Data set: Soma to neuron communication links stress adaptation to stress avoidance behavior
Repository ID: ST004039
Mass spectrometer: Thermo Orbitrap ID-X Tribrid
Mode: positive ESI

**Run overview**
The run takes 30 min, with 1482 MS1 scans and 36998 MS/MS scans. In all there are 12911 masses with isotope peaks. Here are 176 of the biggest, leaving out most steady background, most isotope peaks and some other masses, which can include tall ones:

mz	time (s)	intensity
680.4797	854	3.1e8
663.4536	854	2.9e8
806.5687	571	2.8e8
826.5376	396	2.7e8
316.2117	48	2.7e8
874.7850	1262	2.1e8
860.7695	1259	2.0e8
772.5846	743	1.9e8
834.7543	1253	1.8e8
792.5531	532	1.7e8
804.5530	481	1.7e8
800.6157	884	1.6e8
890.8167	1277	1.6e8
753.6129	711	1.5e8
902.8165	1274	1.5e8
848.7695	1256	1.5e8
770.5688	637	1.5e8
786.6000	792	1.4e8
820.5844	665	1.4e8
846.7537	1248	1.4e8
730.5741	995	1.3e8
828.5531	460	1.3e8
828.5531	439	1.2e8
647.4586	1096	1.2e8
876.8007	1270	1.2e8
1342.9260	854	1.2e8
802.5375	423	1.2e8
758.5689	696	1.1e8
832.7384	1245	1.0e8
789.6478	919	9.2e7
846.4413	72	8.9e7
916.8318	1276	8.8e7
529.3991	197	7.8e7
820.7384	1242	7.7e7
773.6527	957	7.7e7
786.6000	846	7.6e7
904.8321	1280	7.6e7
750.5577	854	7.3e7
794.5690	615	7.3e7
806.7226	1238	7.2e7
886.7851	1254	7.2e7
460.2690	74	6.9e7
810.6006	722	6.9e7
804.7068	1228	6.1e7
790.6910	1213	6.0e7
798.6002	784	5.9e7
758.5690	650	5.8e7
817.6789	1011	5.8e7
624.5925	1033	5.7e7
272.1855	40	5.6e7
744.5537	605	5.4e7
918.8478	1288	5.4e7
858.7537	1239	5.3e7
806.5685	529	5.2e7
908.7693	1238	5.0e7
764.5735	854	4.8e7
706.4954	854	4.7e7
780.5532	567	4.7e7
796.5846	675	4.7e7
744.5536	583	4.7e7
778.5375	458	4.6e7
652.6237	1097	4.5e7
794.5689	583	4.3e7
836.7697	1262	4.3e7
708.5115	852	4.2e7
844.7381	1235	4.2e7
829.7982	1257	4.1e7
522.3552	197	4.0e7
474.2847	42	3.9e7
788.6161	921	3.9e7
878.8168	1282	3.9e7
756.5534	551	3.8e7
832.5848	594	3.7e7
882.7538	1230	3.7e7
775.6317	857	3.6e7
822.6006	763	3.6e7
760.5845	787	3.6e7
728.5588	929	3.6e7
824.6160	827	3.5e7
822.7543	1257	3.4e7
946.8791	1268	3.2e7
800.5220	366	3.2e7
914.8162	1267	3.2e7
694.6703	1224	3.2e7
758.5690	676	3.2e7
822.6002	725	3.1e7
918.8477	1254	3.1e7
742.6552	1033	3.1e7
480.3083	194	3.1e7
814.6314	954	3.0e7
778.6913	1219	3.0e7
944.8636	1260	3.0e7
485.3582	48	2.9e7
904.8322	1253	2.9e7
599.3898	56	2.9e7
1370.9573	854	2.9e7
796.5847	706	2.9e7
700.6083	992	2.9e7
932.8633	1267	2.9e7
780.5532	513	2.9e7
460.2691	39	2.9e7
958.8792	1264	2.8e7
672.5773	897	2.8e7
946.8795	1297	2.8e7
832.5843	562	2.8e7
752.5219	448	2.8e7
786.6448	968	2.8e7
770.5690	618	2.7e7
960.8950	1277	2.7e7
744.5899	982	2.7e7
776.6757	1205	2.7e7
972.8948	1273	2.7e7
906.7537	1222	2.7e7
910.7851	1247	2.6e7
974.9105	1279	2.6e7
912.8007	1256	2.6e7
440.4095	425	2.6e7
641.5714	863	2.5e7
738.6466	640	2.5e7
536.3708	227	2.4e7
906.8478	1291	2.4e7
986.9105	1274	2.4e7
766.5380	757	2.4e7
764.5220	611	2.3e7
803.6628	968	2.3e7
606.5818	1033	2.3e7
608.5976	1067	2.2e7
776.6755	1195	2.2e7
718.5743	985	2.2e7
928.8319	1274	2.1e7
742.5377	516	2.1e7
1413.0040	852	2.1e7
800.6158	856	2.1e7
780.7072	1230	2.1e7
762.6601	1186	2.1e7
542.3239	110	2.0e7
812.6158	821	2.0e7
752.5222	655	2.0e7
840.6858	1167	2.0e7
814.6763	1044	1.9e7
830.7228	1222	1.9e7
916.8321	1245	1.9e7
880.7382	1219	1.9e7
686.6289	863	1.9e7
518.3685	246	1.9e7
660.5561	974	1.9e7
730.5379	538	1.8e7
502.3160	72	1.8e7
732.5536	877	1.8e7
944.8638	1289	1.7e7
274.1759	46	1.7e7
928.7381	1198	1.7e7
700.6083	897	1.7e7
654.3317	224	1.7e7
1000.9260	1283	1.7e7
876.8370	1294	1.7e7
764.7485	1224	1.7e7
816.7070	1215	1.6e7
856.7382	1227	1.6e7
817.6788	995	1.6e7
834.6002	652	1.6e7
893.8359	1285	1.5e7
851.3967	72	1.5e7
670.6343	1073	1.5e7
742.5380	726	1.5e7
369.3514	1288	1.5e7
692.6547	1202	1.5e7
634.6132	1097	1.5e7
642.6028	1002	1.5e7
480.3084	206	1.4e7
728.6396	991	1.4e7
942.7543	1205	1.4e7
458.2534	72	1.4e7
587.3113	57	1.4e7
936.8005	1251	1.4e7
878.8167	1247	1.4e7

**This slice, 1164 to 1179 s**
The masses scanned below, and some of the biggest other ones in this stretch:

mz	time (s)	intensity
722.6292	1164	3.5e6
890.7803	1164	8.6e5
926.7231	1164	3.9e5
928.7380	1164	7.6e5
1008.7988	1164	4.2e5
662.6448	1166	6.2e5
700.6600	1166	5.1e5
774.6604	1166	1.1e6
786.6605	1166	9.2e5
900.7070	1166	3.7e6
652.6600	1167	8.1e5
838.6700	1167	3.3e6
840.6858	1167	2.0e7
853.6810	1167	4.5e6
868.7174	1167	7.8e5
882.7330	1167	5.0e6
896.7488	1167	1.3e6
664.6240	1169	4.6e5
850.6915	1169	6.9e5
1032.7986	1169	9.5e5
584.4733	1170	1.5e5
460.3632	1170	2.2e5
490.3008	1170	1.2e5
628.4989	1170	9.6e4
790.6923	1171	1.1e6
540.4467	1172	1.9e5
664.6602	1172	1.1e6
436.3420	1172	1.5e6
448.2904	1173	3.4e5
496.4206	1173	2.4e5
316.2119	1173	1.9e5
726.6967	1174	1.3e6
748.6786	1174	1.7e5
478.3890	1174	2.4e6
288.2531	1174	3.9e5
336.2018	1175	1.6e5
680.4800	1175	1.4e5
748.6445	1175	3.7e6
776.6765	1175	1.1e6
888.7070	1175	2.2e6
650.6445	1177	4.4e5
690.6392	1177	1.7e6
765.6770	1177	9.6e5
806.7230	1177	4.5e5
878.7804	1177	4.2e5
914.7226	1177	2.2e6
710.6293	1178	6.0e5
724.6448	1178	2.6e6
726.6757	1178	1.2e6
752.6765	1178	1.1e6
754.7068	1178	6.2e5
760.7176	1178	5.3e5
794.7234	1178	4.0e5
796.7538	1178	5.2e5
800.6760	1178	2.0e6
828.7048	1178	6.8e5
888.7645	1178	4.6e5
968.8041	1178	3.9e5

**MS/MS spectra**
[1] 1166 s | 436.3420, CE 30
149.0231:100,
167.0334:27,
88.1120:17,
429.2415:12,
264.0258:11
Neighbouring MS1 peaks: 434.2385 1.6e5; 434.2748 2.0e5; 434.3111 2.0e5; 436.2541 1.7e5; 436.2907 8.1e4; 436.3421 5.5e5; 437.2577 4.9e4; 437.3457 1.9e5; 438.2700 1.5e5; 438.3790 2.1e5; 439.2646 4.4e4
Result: Composition C26H46NO4+; not identified further. Likely class: Benzene and substituted derivatives.
Assigned peaks: 149.0231: C8H5O3+; 167.0334: C8H7O4+
Possible structures for C26H42O4 [M+NH4]+ (probability): Dinonyl phthalate, CCCCCCCCCOC(=O)c1ccccc1C(=O)OCCCCCCCCC 0.18; 2-octadecoxycarbonylbenzoic acid, CCCCCCCCCCCCCCCCCCOC(=O)c1ccccc1C(=O)O 0.06; Octyl decyl phthalate, CCCCCCCCCCOC(=O)c1ccccc1C(=O)OCCCCCCCC 0.06; none of these 0.70

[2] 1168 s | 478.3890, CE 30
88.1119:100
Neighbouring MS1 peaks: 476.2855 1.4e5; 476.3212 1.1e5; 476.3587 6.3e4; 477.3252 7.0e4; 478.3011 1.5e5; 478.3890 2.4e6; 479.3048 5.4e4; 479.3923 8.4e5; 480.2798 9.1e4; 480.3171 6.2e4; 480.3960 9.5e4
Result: Composition C29H52NO4+; not identified further. Likely class: Steroids and steroid derivatives.
Assigned peaks: 88.1119: C5H14N+

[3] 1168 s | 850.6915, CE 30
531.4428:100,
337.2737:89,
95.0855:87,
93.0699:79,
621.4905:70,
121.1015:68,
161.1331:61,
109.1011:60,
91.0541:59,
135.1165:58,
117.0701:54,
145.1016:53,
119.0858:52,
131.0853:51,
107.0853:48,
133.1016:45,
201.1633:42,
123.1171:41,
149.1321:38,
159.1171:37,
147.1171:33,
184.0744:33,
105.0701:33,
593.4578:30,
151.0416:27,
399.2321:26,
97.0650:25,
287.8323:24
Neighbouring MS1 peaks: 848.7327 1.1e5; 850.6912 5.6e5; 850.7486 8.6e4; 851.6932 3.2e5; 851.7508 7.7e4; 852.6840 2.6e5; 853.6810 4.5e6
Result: Fragments with one fitting formula: 149.1321 C11H17+, 135.1165 C10H15+, 131.0853 C10H11+, 119.0858 C9H11+, 117.0701 C9H9+, 109.1011 C8H13+, 107.0853 C8H11+, 105.0701 C8H9+, 97.0650 C6H9O+, 95.0855 C7H11+, 93.0699 C7H9+, 91.0541 C7H7+.

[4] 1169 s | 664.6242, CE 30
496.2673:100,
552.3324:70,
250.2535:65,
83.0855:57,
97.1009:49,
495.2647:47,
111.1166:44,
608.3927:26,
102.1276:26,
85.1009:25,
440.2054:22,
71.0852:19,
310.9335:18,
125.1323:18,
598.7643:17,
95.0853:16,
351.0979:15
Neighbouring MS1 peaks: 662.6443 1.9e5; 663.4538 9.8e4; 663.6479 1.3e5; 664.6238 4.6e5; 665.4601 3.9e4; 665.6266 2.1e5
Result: Composition C42H82NO4+; not identified further. A better scan would help confirm this.

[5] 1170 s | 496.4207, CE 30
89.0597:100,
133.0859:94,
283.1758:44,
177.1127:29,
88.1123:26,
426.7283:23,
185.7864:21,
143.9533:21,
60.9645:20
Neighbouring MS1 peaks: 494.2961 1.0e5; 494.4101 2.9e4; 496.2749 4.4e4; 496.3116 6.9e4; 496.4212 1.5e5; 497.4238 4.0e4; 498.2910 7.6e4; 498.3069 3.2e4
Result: Composition C26H58NO7+; not identified further.

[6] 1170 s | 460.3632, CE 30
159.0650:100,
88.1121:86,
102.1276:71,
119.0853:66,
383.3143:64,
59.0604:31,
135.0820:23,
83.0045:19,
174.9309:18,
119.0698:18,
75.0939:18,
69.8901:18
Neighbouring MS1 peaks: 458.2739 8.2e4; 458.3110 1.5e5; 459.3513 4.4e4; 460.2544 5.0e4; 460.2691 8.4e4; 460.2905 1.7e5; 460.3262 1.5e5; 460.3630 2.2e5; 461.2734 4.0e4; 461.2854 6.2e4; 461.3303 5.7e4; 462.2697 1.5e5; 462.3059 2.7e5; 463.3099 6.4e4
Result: Composition C25H50NO6+; not identified further.
Assigned peaks: 119.0698: C5H11O3+; 119.0853: C9H11+; 159.0650: C7H11O4+; 383.3143: C23H43O4+ (C2H7NO2 lost)

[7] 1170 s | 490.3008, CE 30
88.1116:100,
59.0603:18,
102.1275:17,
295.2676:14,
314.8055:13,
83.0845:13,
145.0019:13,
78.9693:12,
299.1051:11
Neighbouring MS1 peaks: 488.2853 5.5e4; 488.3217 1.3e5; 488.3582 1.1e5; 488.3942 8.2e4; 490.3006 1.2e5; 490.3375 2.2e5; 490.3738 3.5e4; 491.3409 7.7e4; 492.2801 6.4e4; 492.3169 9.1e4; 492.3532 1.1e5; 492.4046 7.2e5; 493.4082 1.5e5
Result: Fragments with one fitting formula: 102.1275 C6H16N+, 88.1116 C5H14N+, 59.0603 C2H7N2+. The spectrum may be mixed.

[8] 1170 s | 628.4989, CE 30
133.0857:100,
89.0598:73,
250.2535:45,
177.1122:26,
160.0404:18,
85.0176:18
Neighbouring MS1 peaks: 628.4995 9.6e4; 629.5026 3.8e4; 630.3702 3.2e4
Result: [M+NH4]+ of C32H66O10; a weak lead is CCCCCCCCCCCCCCOCCOCCOCCOCCOCCOCCOCCOCCOCCO or something close to it. Likely class: Organooxygen compounds.
Assigned peaks: 89.0598: C4H9O2+; 133.0857: C6H13O3+; 177.1122: C8H17O4+

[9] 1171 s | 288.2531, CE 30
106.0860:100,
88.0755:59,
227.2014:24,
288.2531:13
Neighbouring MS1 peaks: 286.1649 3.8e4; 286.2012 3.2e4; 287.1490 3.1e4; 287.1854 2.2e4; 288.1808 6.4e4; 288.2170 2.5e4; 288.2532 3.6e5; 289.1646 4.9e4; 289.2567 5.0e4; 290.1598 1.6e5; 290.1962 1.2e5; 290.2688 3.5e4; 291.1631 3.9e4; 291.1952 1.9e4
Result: Lauryl diethanolamide, CCCCCCCCCCCC(=O)N(CCO)CCO or a close isomer (C16H33NO3, [M+H]+). Likely class: Fatty Acyls.
Assigned peaks: 88.0755: C4H10NO+; 106.0860: C4H12NO2+; 288.2531: C16H34NO3+ precursor
Possible structures for C16H33NO3 [M+H]+ (probability): Lauryl diethanolamide, CCCCCCCCCCCC(=O)N(CCO)CCO 0.16; none of these 0.84

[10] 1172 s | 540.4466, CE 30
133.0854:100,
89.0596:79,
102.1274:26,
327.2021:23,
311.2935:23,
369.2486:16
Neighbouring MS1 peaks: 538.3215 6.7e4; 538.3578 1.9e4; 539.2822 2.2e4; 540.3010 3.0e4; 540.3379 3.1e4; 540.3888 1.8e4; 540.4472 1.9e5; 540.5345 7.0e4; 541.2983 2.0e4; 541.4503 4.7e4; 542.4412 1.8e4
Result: Composition C28H62NO8+; not identified further. Likely class: Organooxygen compounds.
Assigned peaks: 369.2486: C17H37O8+

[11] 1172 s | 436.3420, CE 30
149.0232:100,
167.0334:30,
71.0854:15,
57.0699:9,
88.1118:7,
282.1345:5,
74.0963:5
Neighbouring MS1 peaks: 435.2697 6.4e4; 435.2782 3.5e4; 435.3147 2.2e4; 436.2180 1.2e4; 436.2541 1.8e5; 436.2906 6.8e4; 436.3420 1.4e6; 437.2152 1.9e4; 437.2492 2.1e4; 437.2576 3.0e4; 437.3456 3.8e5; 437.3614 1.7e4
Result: Ion C26H46NO4+, likely [M+NH4]+ of C26H42O4; structure open. Likely class: Benzene and substituted derivatives.
Assigned peaks: 57.0699: C4H9+; 71.0854: C5H11+; 149.0232: C8H5O3+; 167.0334: C8H7O4+

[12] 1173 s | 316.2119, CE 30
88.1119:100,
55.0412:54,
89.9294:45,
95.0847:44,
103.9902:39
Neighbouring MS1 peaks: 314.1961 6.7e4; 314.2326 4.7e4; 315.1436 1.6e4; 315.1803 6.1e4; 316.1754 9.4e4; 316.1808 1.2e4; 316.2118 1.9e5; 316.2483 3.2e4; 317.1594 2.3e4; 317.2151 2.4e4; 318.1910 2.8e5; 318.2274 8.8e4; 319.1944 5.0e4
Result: Best ion formula, uncertain: C16H30NO5+. A better scan would help confirm this.
Assigned peaks: 88.1119: C5H14N+; 95.0847: C7H11+
Possible structures for C16H26O5 [M+NH4]+ (probability): Artemether, COC1OC2OC3(C)CCC4C(C)CCC(C1C)C24OO3 0.27; none of these 0.73

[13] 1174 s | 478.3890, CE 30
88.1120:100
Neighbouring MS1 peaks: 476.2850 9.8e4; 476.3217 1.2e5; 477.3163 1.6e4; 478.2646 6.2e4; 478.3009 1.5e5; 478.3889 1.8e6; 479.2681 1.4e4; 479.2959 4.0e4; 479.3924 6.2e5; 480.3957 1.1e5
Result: Composition C29H52NO4+; not identified further.
Assigned peaks: 88.1120: C5H14N+

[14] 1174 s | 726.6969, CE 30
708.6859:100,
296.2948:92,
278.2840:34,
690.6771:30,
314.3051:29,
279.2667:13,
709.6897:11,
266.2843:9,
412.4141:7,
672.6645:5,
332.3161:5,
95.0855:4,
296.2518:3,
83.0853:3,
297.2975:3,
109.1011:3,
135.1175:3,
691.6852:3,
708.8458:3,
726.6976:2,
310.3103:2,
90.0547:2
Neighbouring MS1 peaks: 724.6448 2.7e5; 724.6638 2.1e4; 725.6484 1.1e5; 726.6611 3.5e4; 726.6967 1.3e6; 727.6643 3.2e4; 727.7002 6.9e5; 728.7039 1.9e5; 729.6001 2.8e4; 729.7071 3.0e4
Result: [M+H]+ of Cer 45:0;O4, C45H91NO5.
Assigned peaks: 95.0855: C7H11+; 266.2843: C18H36N+; 278.2840: C19H36N+; 279.2667: C19H35O+; 296.2948: C19H38NO+; 314.3051: C19H40NO2+; 332.3161: C19H42NO3+; 412.4141: C26H54NO2+; 672.6645: C45H86NO2+ (3 H2O lost); 708.6859: C45H90NO4+ (H2O lost); 726.6976: C45H92NO5+ precursor

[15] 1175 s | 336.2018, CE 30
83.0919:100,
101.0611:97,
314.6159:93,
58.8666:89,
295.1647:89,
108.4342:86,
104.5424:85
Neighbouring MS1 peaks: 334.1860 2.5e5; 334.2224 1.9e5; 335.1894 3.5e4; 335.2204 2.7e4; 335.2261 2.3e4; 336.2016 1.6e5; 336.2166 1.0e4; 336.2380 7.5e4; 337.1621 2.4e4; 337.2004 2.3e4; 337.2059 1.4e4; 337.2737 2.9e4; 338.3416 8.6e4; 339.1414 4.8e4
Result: Best ion formula, uncertain: C15H30NO7+. Another ion of the same compound would help confirm this. Some main peaks are unassigned, so the spectrum may be mixed.

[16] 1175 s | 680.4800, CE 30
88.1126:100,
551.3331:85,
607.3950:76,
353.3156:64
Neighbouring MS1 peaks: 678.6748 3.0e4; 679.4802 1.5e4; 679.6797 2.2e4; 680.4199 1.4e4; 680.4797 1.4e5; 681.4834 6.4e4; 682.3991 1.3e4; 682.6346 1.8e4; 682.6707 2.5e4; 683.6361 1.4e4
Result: Composition C42H67NO4P+; not identified further. Another ion of the same compound would help confirm this.

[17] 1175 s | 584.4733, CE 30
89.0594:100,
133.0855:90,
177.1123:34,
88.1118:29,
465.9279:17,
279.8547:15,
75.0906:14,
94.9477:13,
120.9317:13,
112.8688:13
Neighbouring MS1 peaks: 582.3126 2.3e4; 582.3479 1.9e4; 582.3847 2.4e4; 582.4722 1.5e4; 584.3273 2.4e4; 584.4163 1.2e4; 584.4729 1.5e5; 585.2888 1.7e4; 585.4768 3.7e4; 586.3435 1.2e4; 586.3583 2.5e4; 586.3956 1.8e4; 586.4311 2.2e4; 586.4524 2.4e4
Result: Composition C30H66NO9+; not identified further. Likely class: Organooxygen compounds.
Assigned peaks: 89.0594: C4H9O2+; 133.0855: C6H13O3+; 177.1123: C8H17O4+

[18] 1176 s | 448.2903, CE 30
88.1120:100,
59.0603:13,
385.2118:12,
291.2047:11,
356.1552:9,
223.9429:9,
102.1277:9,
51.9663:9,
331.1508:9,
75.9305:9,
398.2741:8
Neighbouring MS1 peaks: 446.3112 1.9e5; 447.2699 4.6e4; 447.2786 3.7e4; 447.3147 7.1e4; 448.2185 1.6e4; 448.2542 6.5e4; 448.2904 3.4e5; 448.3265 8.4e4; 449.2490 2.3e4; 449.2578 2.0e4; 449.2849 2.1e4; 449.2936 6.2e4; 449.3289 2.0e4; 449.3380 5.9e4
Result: Fragments with one fitting formula: 102.1277 C6H16N+, 88.1120 C5H14N+, 59.0603 C2H7N2+.

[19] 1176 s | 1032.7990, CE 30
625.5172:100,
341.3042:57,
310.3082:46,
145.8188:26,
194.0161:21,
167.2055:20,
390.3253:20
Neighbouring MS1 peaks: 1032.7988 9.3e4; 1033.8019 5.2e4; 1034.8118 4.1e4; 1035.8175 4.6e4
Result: Best ion formula, uncertain: C61H111NO9P+.
Assigned peaks: 341.3042: C21H41O3+

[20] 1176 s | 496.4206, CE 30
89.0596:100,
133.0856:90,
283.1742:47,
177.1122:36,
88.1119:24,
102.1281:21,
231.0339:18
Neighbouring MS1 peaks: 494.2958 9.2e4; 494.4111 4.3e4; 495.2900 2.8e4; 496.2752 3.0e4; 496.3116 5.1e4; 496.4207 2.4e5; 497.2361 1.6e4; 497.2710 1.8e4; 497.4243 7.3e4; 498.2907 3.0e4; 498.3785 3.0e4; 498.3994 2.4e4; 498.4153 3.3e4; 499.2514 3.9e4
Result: Composition C26H58NO7+; not identified further.
Assigned peaks: 283.1742: C12H27O7+

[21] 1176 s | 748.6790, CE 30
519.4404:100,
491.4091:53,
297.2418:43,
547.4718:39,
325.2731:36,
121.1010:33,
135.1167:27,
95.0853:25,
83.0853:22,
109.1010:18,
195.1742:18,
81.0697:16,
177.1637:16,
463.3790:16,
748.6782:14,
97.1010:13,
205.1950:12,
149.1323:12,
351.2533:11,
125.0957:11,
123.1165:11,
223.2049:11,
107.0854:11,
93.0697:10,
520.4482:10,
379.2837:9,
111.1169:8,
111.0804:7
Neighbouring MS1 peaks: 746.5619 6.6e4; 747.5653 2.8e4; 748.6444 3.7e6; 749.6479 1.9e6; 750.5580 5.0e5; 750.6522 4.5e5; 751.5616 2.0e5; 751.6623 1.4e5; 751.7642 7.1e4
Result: Appears at about the same time as scan 14, and the two masses fit one molecule, C45H91NO5, as [M+H]+ there and [M+Na]+ here. That would make the ion C45H91NNaO5+.
Assigned peaks: 81.0697: C6H9+; 83.0853: C6H11+; 93.0697: C7H9+; 95.0853: C7H11+; 97.1010: C7H13+; 107.0854: C8H11+; 109.1010: C8H13+; 111.0804: C7H11O+; 111.1169: C8H15+; 121.1010: C9H13+; 123.1165: C9H15+; 125.0957: C8H13O+; 135.1167: C10H15+; 149.1323: C11H17+; 177.1637: C13H21+; 195.1742: C13H23O+; 205.1950: C15H25+; 223.2049: C15H27O+; 297.2418: C18H33O3+; 325.2731: C20H37O3+; 748.6782: C45H91NNaO5+ precursor

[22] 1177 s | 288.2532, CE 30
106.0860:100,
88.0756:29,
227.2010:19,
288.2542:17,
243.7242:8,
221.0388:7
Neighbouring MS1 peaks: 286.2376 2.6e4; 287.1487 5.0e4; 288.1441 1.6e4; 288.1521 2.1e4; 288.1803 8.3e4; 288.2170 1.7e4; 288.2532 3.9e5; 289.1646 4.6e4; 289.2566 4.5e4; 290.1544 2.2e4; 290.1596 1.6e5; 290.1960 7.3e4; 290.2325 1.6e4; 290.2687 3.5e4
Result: Lauryl diethanolamide, CCCCCCCCCCCC(=O)N(CCO)CCO or a close isomer (C16H33NO3, [M+H]+). Likely class: Fatty Acyls.
Assigned peaks: 88.0756: C4H10NO+; 106.0860: C4H12NO2+; 227.2010: C14H27O2+ (C2H7NO lost); 288.2542: C16H34NO3+ precursor
Possible structures for C16H33NO3 [M+H]+ (probability): Lauryl diethanolamide, CCCCCCCCCCCC(=O)N(CCO)CCO 0.16; none of these 0.84

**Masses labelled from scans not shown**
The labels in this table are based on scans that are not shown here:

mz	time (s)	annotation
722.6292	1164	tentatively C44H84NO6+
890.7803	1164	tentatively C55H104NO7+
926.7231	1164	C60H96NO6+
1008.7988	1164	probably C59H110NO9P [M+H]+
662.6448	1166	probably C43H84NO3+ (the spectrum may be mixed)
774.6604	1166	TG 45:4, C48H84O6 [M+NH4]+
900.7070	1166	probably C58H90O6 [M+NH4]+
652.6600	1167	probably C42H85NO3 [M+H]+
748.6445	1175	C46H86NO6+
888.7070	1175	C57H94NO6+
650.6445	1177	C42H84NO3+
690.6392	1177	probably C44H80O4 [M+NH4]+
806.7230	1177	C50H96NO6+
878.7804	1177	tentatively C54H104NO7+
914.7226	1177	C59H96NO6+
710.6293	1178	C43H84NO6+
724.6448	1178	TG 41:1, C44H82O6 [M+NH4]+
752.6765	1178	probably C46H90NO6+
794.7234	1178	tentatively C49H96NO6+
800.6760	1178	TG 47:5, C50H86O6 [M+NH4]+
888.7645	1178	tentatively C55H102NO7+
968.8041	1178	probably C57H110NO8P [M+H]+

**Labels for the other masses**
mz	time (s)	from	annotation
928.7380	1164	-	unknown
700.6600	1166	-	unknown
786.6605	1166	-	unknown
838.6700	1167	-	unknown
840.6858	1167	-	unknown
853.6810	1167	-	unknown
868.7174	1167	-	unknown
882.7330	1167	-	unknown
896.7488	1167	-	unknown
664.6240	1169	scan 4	probably C42H82NO4+
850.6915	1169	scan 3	unknown
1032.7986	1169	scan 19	tentatively C61H111NO9P+
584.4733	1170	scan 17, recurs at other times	C30H66NO9+ (perhaps background, or a peak's tail)
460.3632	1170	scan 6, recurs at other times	C25H50NO6+ (perhaps background, or a peak's tail)
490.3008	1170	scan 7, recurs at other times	unknown (perhaps background, or a peak's tail)
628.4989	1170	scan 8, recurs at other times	tentatively CCCCCCCCCCCCCCOCCOCCOCCOCCOCCOCCOCCOCCOCCO or an isomer, C32H66O10 [M+NH4]+, usually a lab contaminant (perhaps background, or a peak's tail)
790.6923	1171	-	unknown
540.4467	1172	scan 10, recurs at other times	C28H62NO8+ (perhaps background, or a peak's tail)
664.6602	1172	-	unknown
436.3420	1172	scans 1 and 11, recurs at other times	probably C26H42O4 [M+NH4]+ (perhaps background, or a peak's tail)
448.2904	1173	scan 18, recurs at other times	unknown (perhaps background, or a peak's tail)
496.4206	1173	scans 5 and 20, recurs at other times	C26H58NO7+ (perhaps background, or a peak's tail)
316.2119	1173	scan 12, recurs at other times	tentatively C16H30NO5+ (perhaps background, or a peak's tail)
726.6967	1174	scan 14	Cer 45:0;O4, C45H91NO5 [M+H]+
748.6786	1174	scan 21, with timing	probably [M+Na]+ of the molecule that gives 726.6967 (Cer 45:0;O4)
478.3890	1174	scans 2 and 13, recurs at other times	C29H52NO4+ (perhaps background, or a peak's tail)
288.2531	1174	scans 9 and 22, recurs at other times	Lauryl diethanolamide or an isomer, C16H33NO3 [M+H]+, usually a lab contaminant (perhaps background, or a peak's tail)
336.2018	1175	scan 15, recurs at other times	tentatively C15H30NO7+ (the spectrum may be mixed) (perhaps background, or a peak's tail)
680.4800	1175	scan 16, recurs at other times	probably C42H67NO4P+ (perhaps background, or a peak's tail)
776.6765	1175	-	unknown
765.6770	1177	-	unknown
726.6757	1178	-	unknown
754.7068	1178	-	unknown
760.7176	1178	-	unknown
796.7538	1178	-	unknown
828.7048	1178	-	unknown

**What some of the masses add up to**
- At 1174 s, 2 masses probably come from one molecule, Cer 45:0;O4 (C45H91NO5): 726.6967 [M+H]+ and 748.6786 [M+Na]+.